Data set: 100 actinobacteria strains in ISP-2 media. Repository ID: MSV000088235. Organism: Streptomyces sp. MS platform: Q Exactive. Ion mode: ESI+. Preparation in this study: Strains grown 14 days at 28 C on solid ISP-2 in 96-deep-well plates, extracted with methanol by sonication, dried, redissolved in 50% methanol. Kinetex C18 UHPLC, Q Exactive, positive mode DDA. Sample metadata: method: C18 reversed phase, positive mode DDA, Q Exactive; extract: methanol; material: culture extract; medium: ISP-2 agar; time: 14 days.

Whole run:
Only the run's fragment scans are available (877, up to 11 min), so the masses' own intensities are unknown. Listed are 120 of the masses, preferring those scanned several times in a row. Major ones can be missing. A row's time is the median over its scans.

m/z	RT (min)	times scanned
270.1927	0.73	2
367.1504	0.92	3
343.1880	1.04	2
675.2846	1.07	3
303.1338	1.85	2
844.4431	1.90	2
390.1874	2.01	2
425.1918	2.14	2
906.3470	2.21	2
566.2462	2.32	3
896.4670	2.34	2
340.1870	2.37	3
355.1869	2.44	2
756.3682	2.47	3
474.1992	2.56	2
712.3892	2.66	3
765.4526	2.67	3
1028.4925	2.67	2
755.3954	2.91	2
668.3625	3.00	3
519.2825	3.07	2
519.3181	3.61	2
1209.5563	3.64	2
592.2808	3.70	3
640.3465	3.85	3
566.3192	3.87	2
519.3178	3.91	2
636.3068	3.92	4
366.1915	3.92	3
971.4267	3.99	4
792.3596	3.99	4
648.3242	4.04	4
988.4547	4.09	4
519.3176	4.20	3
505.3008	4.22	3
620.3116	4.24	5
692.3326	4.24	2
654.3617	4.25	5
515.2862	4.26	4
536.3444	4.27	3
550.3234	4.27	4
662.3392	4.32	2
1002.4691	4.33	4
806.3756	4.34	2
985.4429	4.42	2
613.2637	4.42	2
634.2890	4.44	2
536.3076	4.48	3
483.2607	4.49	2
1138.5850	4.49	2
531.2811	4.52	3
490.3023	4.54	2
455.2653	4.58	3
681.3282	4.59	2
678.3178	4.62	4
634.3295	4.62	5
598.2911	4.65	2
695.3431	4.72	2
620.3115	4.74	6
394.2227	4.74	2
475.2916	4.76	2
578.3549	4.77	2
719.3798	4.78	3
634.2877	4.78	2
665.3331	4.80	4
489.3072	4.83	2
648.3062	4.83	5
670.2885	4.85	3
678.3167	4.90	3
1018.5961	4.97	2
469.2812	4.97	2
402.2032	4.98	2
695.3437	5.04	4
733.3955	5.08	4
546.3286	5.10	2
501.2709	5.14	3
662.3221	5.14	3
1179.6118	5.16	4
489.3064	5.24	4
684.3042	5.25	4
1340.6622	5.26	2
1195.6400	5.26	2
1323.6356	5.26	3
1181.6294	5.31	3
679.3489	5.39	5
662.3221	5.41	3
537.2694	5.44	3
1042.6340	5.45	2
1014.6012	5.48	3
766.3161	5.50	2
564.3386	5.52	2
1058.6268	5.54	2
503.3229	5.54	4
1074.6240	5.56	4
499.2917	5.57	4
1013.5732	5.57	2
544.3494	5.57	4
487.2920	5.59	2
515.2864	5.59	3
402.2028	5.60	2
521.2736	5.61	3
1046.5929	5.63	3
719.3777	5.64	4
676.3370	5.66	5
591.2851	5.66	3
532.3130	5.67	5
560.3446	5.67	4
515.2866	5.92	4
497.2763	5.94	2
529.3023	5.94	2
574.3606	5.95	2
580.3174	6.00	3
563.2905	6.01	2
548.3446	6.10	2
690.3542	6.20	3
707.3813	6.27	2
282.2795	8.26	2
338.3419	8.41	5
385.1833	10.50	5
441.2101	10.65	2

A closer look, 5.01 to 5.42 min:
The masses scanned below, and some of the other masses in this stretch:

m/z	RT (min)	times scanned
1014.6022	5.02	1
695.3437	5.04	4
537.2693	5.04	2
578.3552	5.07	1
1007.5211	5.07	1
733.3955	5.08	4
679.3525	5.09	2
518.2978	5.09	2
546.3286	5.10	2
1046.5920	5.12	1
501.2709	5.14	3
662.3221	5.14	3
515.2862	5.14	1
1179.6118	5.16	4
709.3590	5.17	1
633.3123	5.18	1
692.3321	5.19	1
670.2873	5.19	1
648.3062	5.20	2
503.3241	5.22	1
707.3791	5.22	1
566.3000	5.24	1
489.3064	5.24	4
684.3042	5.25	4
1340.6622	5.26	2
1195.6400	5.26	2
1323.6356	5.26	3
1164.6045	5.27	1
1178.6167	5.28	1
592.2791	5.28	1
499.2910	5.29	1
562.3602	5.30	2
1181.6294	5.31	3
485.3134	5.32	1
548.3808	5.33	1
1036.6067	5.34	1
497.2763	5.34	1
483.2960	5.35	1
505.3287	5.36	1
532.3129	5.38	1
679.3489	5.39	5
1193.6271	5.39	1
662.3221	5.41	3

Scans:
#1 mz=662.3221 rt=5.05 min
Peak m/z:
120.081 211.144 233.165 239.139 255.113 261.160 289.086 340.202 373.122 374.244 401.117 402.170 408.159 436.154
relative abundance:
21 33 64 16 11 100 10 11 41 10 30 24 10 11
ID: C32H48N5O8S+; most likely C32H47N5O8S as [M+H]+. No structure assigned.
Assigned peaks: 436.154 = C20H26N3O6S+; 408.159 = C19H26N3O5S+; 402.170 = C17H28N3O6S+; 401.117 = C20H21N2O5S+; 374.244 = C21H32N3O3+; 373.122 = C19H21N2O4S+; 261.160 = C15H21N2O2+; 239.139 = C12H19N2O3+; 233.165 = C14H21N2O+; 211.144 = C11H19N2O2+

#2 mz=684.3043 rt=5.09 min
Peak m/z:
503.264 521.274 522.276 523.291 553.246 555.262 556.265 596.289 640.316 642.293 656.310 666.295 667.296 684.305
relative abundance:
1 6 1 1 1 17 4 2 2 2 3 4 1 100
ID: Tentative composition C32H47N5NaO8S+.
Assigned peaks: 684.305 = precursor; 666.295 = C32H45N5NaO7S+ (loss of H2O); 656.310 = C31H47N5NaO7S+ (loss of CO); 642.293 = C30H45N5NaO7S+ (loss of C2H2O); 640.316 = C31H47N5NaO6S+ (loss of CO2); 555.262 = C27H40N4NaO5S+

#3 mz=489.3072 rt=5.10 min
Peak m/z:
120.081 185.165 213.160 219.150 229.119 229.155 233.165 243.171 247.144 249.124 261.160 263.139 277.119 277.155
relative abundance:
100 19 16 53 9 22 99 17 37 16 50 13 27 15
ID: C26H41N4O5+; most likely C26H40N4O5 as [M+H]+. No structure assigned.
Assigned peaks: 277.155 = C15H21N2O3+; 277.119 = C14H17N2O4+; 263.139 = C14H19N2O3+; 261.160 = C15H21N2O2+; 249.124 = C13H17N2O3+; 247.144 = C14H19N2O2+; 243.171 = C12H23N2O3+; 233.165 = C14H21N2O+; 229.155 = C11H21N2O3+; 229.119 = C10H17N2O4+; 219.150 = C13H19N2O+; 213.160 = C11H21N2O2+; 185.165 = C10H21N2O+

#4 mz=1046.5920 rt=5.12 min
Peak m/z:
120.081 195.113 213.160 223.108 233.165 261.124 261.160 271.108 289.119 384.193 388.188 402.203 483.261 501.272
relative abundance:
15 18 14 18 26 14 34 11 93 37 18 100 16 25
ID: C54H80N9O12+; most likely C27H38N4O6 as [2M+NH4]+. No structure assigned. This ion alone may not settle the call.
Assigned peaks: 271.108 = C15H15N2O3+; 261.160 = C15H21N2O2+; 261.124 = C14H17N2O3+; 233.165 = C14H21N2O+; 223.108 = C11H15N2O3+; 213.160 = C11H21N2O2+; 195.113 = C10H15N2O2+

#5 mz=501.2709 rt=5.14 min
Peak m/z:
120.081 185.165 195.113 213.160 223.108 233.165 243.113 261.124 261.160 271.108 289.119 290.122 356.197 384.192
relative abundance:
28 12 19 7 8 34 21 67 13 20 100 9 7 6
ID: C26H37N4O6+; most likely C26H36N4O6 as [M+H]+. No structure assigned.
Assigned peaks: 384.192 = C21H26N3O4+; 356.197 = C20H26N3O3+; 289.119 = C15H17N2O4+; 271.108 = C15H15N2O3+; 261.160 = C15H21N2O2+; 261.124 = C14H17N2O3+; 243.113 = C14H15N2O2+; 233.165 = C14H21N2O+; 223.108 = C11H15N2O3+; 213.160 = C11H21N2O2+; 195.113 = C10H15N2O2+; 185.165 = C10H21N2O+

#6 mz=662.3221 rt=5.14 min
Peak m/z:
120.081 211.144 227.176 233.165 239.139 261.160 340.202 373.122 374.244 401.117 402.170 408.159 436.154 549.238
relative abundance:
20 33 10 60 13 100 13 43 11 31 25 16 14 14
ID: C32H48N5O8S+; most likely C32H47N5O8S as [M+H]+. No structure assigned.
Assigned peaks: 549.238 = C26H37N4O7S+; 436.154 = C20H26N3O6S+; 408.159 = C19H26N3O5S+; 402.170 = C17H28N3O6S+; 401.117 = C20H21N2O5S+; 374.244 = C21H32N3O3+; 373.122 = C19H21N2O4S+; 261.160 = C15H21N2O2+; 239.139 = C12H19N2O3+; 233.165 = C14H21N2O+; 227.176 = C12H23N2O2+; 211.144 = C11H19N2O2+

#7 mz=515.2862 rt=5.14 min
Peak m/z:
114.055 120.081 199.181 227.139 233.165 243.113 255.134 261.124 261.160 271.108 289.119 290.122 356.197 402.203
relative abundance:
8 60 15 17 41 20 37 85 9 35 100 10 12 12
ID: Appears at about the same time as scan 4, and together they fit one molecule, C27H38N4O6, as [2M+NH4]+ there and [M+H]+ here. So this ion is probably C27H39N4O6+.
Assigned peaks: 402.203 = C21H28N3O5+; 356.197 = C20H26N3O3+; 289.119 = C15H17N2O4+; 271.108 = C15H15N2O3+; 261.160 = C15H21N2O2+; 261.124 = C14H17N2O3+; 255.134 = C12H19N2O4+; 243.113 = C14H15N2O2+; 233.165 = C14H21N2O+; 227.139 = C11H19N2O3+; 199.181 = C11H23N2O+; 114.055 = C5H8NO2+

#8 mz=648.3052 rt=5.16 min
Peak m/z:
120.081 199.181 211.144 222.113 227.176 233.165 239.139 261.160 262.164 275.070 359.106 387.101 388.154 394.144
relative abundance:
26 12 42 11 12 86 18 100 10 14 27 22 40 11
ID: C31H46N5O8S+; most likely C31H45N5O8S as [M+H]+. No structure assigned.
Assigned peaks: 394.144 = C18H24N3O5S+; 388.154 = C16H26N3O6S+; 387.101 = C19H19N2O5S+; 359.106 = C18H19N2O4S+; 261.160 = C15H21N2O2+; 239.139 = C12H19N2O3+; 233.165 = C14H21N2O+; 227.176 = C12H23N2O2+; 222.113 = C12H16NO3+; 211.144 = C11H19N2O2+; 199.181 = C11H23N2O+

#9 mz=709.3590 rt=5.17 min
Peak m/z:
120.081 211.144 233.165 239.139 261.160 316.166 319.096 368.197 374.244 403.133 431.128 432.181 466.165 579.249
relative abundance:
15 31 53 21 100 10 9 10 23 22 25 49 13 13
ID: Tentative composition C33H53N6O9S+.
Assigned peaks: 579.249 = C27H39N4O8S+; 466.165 = C21H28N3O7S+; 432.181 = C18H30N3O7S+; 431.128 = C21H23N2O6S+; 403.133 = C20H23N2O5S+; 374.244 = C21H32N3O3+; 261.160 = C15H21N2O2+; 239.139 = C12H19N2O3+; 233.165 = C14H21N2O+; 211.144 = C11H19N2O2+

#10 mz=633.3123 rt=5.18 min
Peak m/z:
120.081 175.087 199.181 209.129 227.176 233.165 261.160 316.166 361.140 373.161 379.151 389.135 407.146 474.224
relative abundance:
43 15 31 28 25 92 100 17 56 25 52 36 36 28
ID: Formula: undetermined. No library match.

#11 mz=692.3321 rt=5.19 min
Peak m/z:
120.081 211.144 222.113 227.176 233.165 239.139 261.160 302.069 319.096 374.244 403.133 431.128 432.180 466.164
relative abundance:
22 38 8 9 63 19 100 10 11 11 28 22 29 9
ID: C33H50N5O9S+; most likely C33H49N5O9S as [M+H]+. No structure assigned.
Assigned peaks: 466.164 = C21H28N3O7S+; 432.180 = C18H30N3O7S+; 431.128 = C21H23N2O6S+; 403.133 = C20H23N2O5S+; 374.244 = C21H32N3O3+; 261.160 = C15H21N2O2+; 239.139 = C12H19N2O3+; 233.165 = C14H21N2O+; 227.176 = C12H23N2O2+; 222.113 = C12H16NO3+; 211.144 = C11H19N2O2+

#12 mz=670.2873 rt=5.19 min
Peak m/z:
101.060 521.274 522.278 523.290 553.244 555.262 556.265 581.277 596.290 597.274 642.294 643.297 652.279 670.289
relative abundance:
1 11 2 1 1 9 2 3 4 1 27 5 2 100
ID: Comes out with scan 8, and together they fit one molecule, C31H45N5O8S, as [M+H]+ there and [M+Na]+ here. So this ion is probably C31H45N5NaO8S+.
Assigned peaks: 670.289 = precursor; 652.279 = C31H43N5NaO7S+ (loss of H2O); 642.294 = C30H45N5NaO7S+ (loss of CO); 101.060 = C5H9O2+

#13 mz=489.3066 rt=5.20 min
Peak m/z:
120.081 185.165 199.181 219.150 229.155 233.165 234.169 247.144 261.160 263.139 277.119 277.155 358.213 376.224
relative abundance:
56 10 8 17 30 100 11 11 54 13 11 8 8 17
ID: C26H41N4O5+; most likely C26H40N4O5 as [M+H]+. No structure assigned.
Assigned peaks: 376.224 = C20H30N3O4+; 358.213 = C20H28N3O3+; 277.155 = C15H21N2O3+; 277.119 = C14H17N2O4+; 263.139 = C14H19N2O3+; 261.160 = C15H21N2O2+; 247.144 = C14H19N2O2+; 233.165 = C14H21N2O+; 229.155 = C11H21N2O3+; 219.150 = C13H19N2O+; 199.181 = C11H23N2O+; 185.165 = C10H21N2O+

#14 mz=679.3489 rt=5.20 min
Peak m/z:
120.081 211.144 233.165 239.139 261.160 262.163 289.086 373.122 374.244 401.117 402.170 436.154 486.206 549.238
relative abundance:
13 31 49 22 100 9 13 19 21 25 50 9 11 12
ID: Tentative composition C32H51N6O8S+.
Assigned peaks: 549.238 = C26H37N4O7S+; 486.206 = C25H32N3O5S+; 436.154 = C20H26N3O6S+; 402.170 = C17H28N3O6S+; 401.117 = C20H21N2O5S+; 374.244 = C21H32N3O3+; 261.160 = C15H21N2O2+; 239.139 = C12H19N2O3+; 233.165 = C14H21N2O+; 211.144 = C11H19N2O2+

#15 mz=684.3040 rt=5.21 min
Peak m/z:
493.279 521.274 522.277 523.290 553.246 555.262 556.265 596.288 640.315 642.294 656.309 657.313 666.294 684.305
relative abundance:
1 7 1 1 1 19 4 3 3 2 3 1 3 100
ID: Tentative composition C32H47N5NaO8S+.
Assigned peaks: 684.305 = precursor; 666.294 = C32H45N5NaO7S+ (loss of H2O); 656.309 = C31H47N5NaO7S+ (loss of CO); 642.294 = C30H45N5NaO7S+ (loss of C2H2O); 640.315 = C31H47N5NaO6S+ (loss of CO2); 555.262 = C27H40N4NaO5S+

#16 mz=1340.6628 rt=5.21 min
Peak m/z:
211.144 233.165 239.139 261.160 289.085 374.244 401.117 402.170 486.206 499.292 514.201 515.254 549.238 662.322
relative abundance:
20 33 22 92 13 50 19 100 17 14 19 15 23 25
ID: C64H98N11O16S2+; most likely C32H47N5O8S as [2M+NH4]+. No structure assigned. This ion alone may not settle the call.
Assigned peaks: 233.165 = C14H21N2O+

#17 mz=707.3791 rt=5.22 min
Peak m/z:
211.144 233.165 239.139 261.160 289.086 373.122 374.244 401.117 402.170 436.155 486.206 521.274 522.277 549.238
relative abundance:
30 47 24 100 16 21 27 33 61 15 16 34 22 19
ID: Tentative composition C42H51N4O6+.
Assigned peaks: 549.238 = C34H33N2O5+; 522.277 = C33H36N3O3+; 521.274 = C29H37N4O5+; 486.206 = C33H28NO3+; 436.155 = C28H22NO4+; 402.170 = C25H24NO4+; 401.117 = C28H17O3+; 374.244 = C21H32N3O3+; 373.122 = C27H17O2+; 289.086 = C19H13O3+; 261.160 = C15H21N2O2+; 239.139 = C12H19N2O3+; 233.165 = C14H21N2O+; 211.144 = C11H19N2O2+

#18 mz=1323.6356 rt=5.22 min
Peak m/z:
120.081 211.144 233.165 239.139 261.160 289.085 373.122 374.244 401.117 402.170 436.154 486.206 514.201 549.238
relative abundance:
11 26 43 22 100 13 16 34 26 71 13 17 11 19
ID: Elutes with scan 16, and together they fit one molecule, C32H47N5O8S, as [2M+NH4]+ there and [2M+H]+ here. That would make the ion C64H95N10O16S2+.
Assigned peaks: 233.165 = C14H21N2O+

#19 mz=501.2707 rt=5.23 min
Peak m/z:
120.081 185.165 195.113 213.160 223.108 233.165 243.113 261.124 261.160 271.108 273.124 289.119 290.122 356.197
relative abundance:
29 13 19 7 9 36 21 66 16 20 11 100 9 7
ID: C26H37N4O6+; most likely C26H36N4O6 as [M+H]+. No structure assigned.
Assigned peaks: 356.197 = C20H26N3O3+; 289.119 = C15H17N2O4+; 273.124 = C15H17N2O3+; 271.108 = C15H15N2O3+; 261.160 = C15H21N2O2+; 261.124 = C14H17N2O3+; 243.113 = C14H15N2O2+; 233.165 = C14H21N2O+; 223.108 = C11H15N2O3+; 213.160 = C11H21N2O2+; 195.113 = C10H15N2O2+; 185.165 = C10H21N2O+

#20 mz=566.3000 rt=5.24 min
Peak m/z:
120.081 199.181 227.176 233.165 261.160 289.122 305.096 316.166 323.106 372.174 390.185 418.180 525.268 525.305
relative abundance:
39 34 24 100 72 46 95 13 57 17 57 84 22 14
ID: Tentative composition C27H44N5O6S+.
Chance of each structure for C27H43N5O6S [M+H]+: CSCCC(NC=O)C(=O)NC(CC(C)C)C(=O)NC(Cc1ccccc1)C(=O)NC(CCCCN)C(=O)O, p=0.19; CCC(C)C(NC(=O)C(CC(C)C)NC(=O)C(N)Cc1ccccc1)C(=O)NC(C)C(=O)NC(CS)C(=O)O (in silico), p=0.04; other, p=0.77
Assigned peaks: 418.180 = C21H28N3O4S+; 390.185 = C20H28N3O3S+; 372.174 = C20H26N3O2S+; 323.106 = C15H19N2O4S+; 261.160 = C15H21N2O2+; 233.165 = C14H21N2O+; 227.176 = C12H23N2O2+; 199.181 = C11H23N2O+

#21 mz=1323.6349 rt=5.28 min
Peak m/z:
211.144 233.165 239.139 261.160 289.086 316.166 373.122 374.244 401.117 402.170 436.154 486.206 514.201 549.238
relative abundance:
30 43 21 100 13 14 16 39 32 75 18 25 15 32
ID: Appears at about the same time as scan 16, and the two masses fit one molecule, C32H47N5O8S, as [2M+NH4]+ there and [2M+H]+ here. The ion is then C64H95N10O16S2+.
Assigned peaks: 233.165 = C14H21N2O+

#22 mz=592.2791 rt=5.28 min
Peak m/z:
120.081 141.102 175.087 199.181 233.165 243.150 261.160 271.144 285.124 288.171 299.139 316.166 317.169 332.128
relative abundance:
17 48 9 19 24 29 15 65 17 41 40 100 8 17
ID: Fragments with one fitting formula: 141.102 C7H13N2O+. Formula: undetermined. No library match.

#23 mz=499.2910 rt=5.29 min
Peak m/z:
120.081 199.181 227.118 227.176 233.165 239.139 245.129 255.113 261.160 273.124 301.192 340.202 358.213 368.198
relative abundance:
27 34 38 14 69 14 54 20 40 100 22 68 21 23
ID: C27H39N4O5+; most likely C27H38N4O5 as [M+H]+. No structure assigned. Class: Carboxylic acids and derivatives.
Assigned peaks: 368.198 = C21H26N3O3+; 358.213 = C20H28N3O3+; 340.202 = C20H26N3O2+; 301.192 = C18H25N2O2+; 273.124 = C15H17N2O3+; 261.160 = C15H21N2O2+; 255.113 = C15H15N2O2+; 245.129 = C14H17N2O2+; 239.139 = C12H19N2O3+; 233.165 = C14H21N2O+; 227.176 = C12H23N2O2+; 227.118 = C14H15N2O+; 199.181 = C11H23N2O+

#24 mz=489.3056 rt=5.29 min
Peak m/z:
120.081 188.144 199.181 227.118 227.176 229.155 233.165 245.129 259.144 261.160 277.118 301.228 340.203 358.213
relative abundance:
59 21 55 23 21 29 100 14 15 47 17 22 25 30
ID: Tentative composition C26H41N4O5+.
Assigned peaks: 358.213 = C20H28N3O3+; 340.203 = C20H26N3O2+; 301.228 = C19H29N2O+; 277.118 = C14H17N2O4+; 261.160 = C15H21N2O2+; 259.144 = C15H19N2O2+; 245.129 = C14H17N2O2+; 233.165 = C14H21N2O+; 229.155 = C11H21N2O3+; 227.176 = C12H23N2O2+; 227.118 = C14H15N2O+; 199.181 = C11H23N2O+; 188.144 = C13H18N+

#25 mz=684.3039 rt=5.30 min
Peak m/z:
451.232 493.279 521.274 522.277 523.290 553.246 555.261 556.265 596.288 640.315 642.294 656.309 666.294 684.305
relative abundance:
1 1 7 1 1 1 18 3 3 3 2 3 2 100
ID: Tentative composition C32H47N5NaO8S+.
Assigned peaks: 684.305 = precursor; 666.294 = C32H45N5NaO7S+ (loss of H2O); 656.309 = C31H47N5NaO7S+ (loss of CO); 642.294 = C30H45N5NaO7S+ (loss of C2H2O); 640.315 = C31H47N5NaO6S+ (loss of CO2); 555.261 = C27H40N4NaO5S+

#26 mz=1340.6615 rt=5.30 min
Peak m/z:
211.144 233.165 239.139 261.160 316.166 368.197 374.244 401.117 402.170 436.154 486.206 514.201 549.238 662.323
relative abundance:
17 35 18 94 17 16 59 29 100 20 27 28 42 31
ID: C64H98N11O16S2+; most likely C32H47N5O8S as [2M+NH4]+. No structure assigned. This ion alone may not settle the call.
Assigned peaks: 233.165 = C14H21N2O+

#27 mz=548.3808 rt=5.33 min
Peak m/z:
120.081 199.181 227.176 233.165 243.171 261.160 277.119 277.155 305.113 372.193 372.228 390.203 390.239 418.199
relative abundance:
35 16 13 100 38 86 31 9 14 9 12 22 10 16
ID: Tentative composition C29H50N5O5+.
Assigned peaks: 390.239 = C21H32N3O4+; 390.203 = C20H28N3O5+; 372.228 = C21H30N3O3+; 305.113 = C15H17N2O5+; 277.155 = C15H21N2O3+; 277.119 = C14H17N2O4+; 261.160 = C15H21N2O2+; 243.171 = C12H23N2O3+; 233.165 = C14H21N2O+; 227.176 = C12H23N2O2+; 199.181 = C11H23N2O+

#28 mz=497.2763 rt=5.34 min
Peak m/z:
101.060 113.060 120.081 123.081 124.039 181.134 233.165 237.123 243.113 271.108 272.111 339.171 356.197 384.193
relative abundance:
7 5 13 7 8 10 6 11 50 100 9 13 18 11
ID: Tentative composition C27H37N4O5+.
Assigned peaks: 384.193 = C21H26N3O4+; 356.197 = C20H26N3O3+; 339.171 = C20H23N2O3+; 271.108 = C15H15N2O3+; 243.113 = C14H15N2O2+; 237.123 = C12H17N2O3+; 233.165 = C14H21N2O+; 181.134 = C10H17N2O+; 124.039 = C6H6NO2+; 123.081 = C8H11O+; 113.060 = C6H9O2+; 101.060 = C5H9O2+

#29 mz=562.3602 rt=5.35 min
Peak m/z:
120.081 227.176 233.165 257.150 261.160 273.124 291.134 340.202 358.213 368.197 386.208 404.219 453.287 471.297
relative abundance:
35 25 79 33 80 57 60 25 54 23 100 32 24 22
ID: Composition C29H48N5O6+; not identified further. Class: Polypeptides.
Assigned peaks: 471.297 = C26H39N4O4+ (loss of C3H9NO2); 453.287 = C26H37N4O3+; 404.219 = C21H30N3O5+; 386.208 = C21H28N3O4+; 368.197 = C23H28O4+•; 358.213 = C20H28N3O3+; 340.202 = C20H26N3O2+; 291.134 = C15H19N2O4+; 273.124 = C15H17N2O3+; 261.160 = C15H21N2O2+; 257.150 = C12H21N2O4+; 233.165 = C14H21N2O+; 227.176 = C12H23N2O2+

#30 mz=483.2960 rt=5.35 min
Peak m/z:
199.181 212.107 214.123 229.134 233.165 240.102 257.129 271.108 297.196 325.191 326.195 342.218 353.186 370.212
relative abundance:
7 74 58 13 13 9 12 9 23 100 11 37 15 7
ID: Candidate ion formulas, none certain: C27H39N4O4+, score 0.12. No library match.

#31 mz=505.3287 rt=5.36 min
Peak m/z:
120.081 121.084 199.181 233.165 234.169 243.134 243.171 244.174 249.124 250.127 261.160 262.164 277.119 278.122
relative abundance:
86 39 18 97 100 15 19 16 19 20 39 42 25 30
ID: C27H43N4O5+; most likely C27H42N4O5 as [M+H]+. No structure assigned. What was isolated is the M+2 isotope of that ion.

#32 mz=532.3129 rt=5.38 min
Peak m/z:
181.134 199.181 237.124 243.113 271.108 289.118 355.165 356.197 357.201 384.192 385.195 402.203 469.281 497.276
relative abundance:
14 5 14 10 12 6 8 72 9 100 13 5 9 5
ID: C27H42N5O6+; most likely C27H38N4O6 as [M+NH4]+. No structure assigned.
Assigned peaks: 497.276 = C27H37N4O5+ (loss of H2O + NH3); 469.281 = C26H37N4O4+ (loss of CH5NO2); 402.203 = C21H28N3O5+; 384.192 = C21H26N3O4+; 356.197 = C20H26N3O3+; 355.165 = C20H23N2O4+; 289.118 = C15H17N2O4+; 271.108 = C15H15N2O3+; 243.113 = C14H15N2O2+; 237.124 = C12H17N2O3+; 199.181 = C11H23N2O+; 181.134 = C10H17N2O+

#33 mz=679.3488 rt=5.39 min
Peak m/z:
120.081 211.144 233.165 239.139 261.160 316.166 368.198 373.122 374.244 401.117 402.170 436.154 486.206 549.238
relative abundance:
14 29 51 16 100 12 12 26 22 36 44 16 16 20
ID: Tentative composition C32H51N6O8S+.
Assigned peaks: 549.238 = C26H37N4O7S+; 486.206 = C25H32N3O5S+; 436.154 = C20H26N3O6S+; 402.170 = C17H28N3O6S+; 401.117 = C20H21N2O5S+; 374.244 = C21H32N3O3+; 261.160 = C15H21N2O2+; 239.139 = C12H19N2O3+; 233.165 = C14H21N2O+; 211.144 = C11H19N2O2+

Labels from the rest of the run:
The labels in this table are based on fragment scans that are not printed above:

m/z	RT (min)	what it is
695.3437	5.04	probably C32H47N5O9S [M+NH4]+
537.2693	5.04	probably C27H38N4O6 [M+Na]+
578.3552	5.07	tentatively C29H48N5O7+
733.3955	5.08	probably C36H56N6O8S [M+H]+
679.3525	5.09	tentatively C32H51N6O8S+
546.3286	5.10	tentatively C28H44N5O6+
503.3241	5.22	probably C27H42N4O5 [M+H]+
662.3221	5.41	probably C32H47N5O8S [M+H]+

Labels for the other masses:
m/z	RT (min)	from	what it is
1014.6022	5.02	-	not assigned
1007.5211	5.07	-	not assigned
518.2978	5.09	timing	probably [M+NH4]+ of the molecule that gives 501.2709 (C26H36N4O6)
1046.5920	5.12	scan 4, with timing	probably [2M+NH4]+ of the molecule that gives 515.2862 (C27H38N4O6)
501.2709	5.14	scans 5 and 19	probably C26H36N4O6 [M+H]+
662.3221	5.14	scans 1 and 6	probably C32H47N5O8S [M+H]+
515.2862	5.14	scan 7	probably C27H38N4O6 [M+H]+
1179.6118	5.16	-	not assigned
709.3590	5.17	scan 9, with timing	probably [M+NH4]+ of the molecule that gives 692.3321 (C33H49N5O9S)
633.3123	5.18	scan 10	not assigned
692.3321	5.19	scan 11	probably C33H49N5O9S [M+H]+
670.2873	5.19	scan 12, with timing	probably [M+Na]+ of the molecule that gives 648.3062 (C31H45N5O8S)
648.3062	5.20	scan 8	probably C31H45N5O8S [M+H]+
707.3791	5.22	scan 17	tentatively C42H51N4O6+
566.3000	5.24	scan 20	tentatively C27H44N5O6S+
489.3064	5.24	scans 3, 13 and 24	probably C26H40N4O5 [M+H]+
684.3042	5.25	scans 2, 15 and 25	tentatively C32H47N5NaO8S+
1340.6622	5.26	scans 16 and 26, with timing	probably [2M+NH4]+ of the molecule that gives 1323.6356 (C32H47N5O8S)
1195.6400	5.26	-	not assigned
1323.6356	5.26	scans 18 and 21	probably C32H47N5O8S [2M+H]+
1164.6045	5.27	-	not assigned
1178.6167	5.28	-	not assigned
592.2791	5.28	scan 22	not assigned
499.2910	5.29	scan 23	probably C27H38N4O5 [M+H]+
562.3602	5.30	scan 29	C29H48N5O6+
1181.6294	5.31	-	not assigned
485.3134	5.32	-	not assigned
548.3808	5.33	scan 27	tentatively C29H50N5O5+
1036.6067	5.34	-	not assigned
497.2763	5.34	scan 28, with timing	probably [M+H-H2O]+ of the molecule that gives 532.3129 (C27H38N4O6)
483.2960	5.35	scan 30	not assigned
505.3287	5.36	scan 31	perhaps an isotope peak of C27H43N4O5+
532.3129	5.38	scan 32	probably C27H38N4O6 [M+NH4]+
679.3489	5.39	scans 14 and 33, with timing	probably [M+NH4]+ of the molecule that gives 662.3221 (C32H47N5O8S)
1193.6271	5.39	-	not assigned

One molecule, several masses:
- At 5.14 min, 2 masses probably come from one molecule, C26H36N4O6: 501.2709 [M+H]+ and 518.2978 [M+NH4]+.
- At 5.14 min, 2 masses probably come from one molecule, C27H38N4O6: 515.2862 [M+H]+ and 1046.5920 [2M+NH4]+.
- At 5.19 min, 2 masses probably come from one molecule, C33H49N5O9S: 692.3321 [M+H]+ and 709.3590 [M+NH4]+.
- At 5.20 min, 2 masses probably come from one molecule, C31H45N5O8S: 648.3062 [M+H]+ and 670.2873 [M+Na]+.
- At 5.26 min, 2 masses probably come from one molecule, C32H47N5O8S: 1323.6356 [2M+H]+ and 1340.6622 [2M+NH4]+.
- At 5.38 min, 2 masses probably come from one molecule, C27H38N4O6: 532.3129 [M+NH4]+ and 497.2763 [M+H-H2O]+.
- At 5.41 min, 2 masses probably come from one molecule, C32H47N5O8S: 662.3221 [M+H]+ and 679.3489 [M+NH4]+.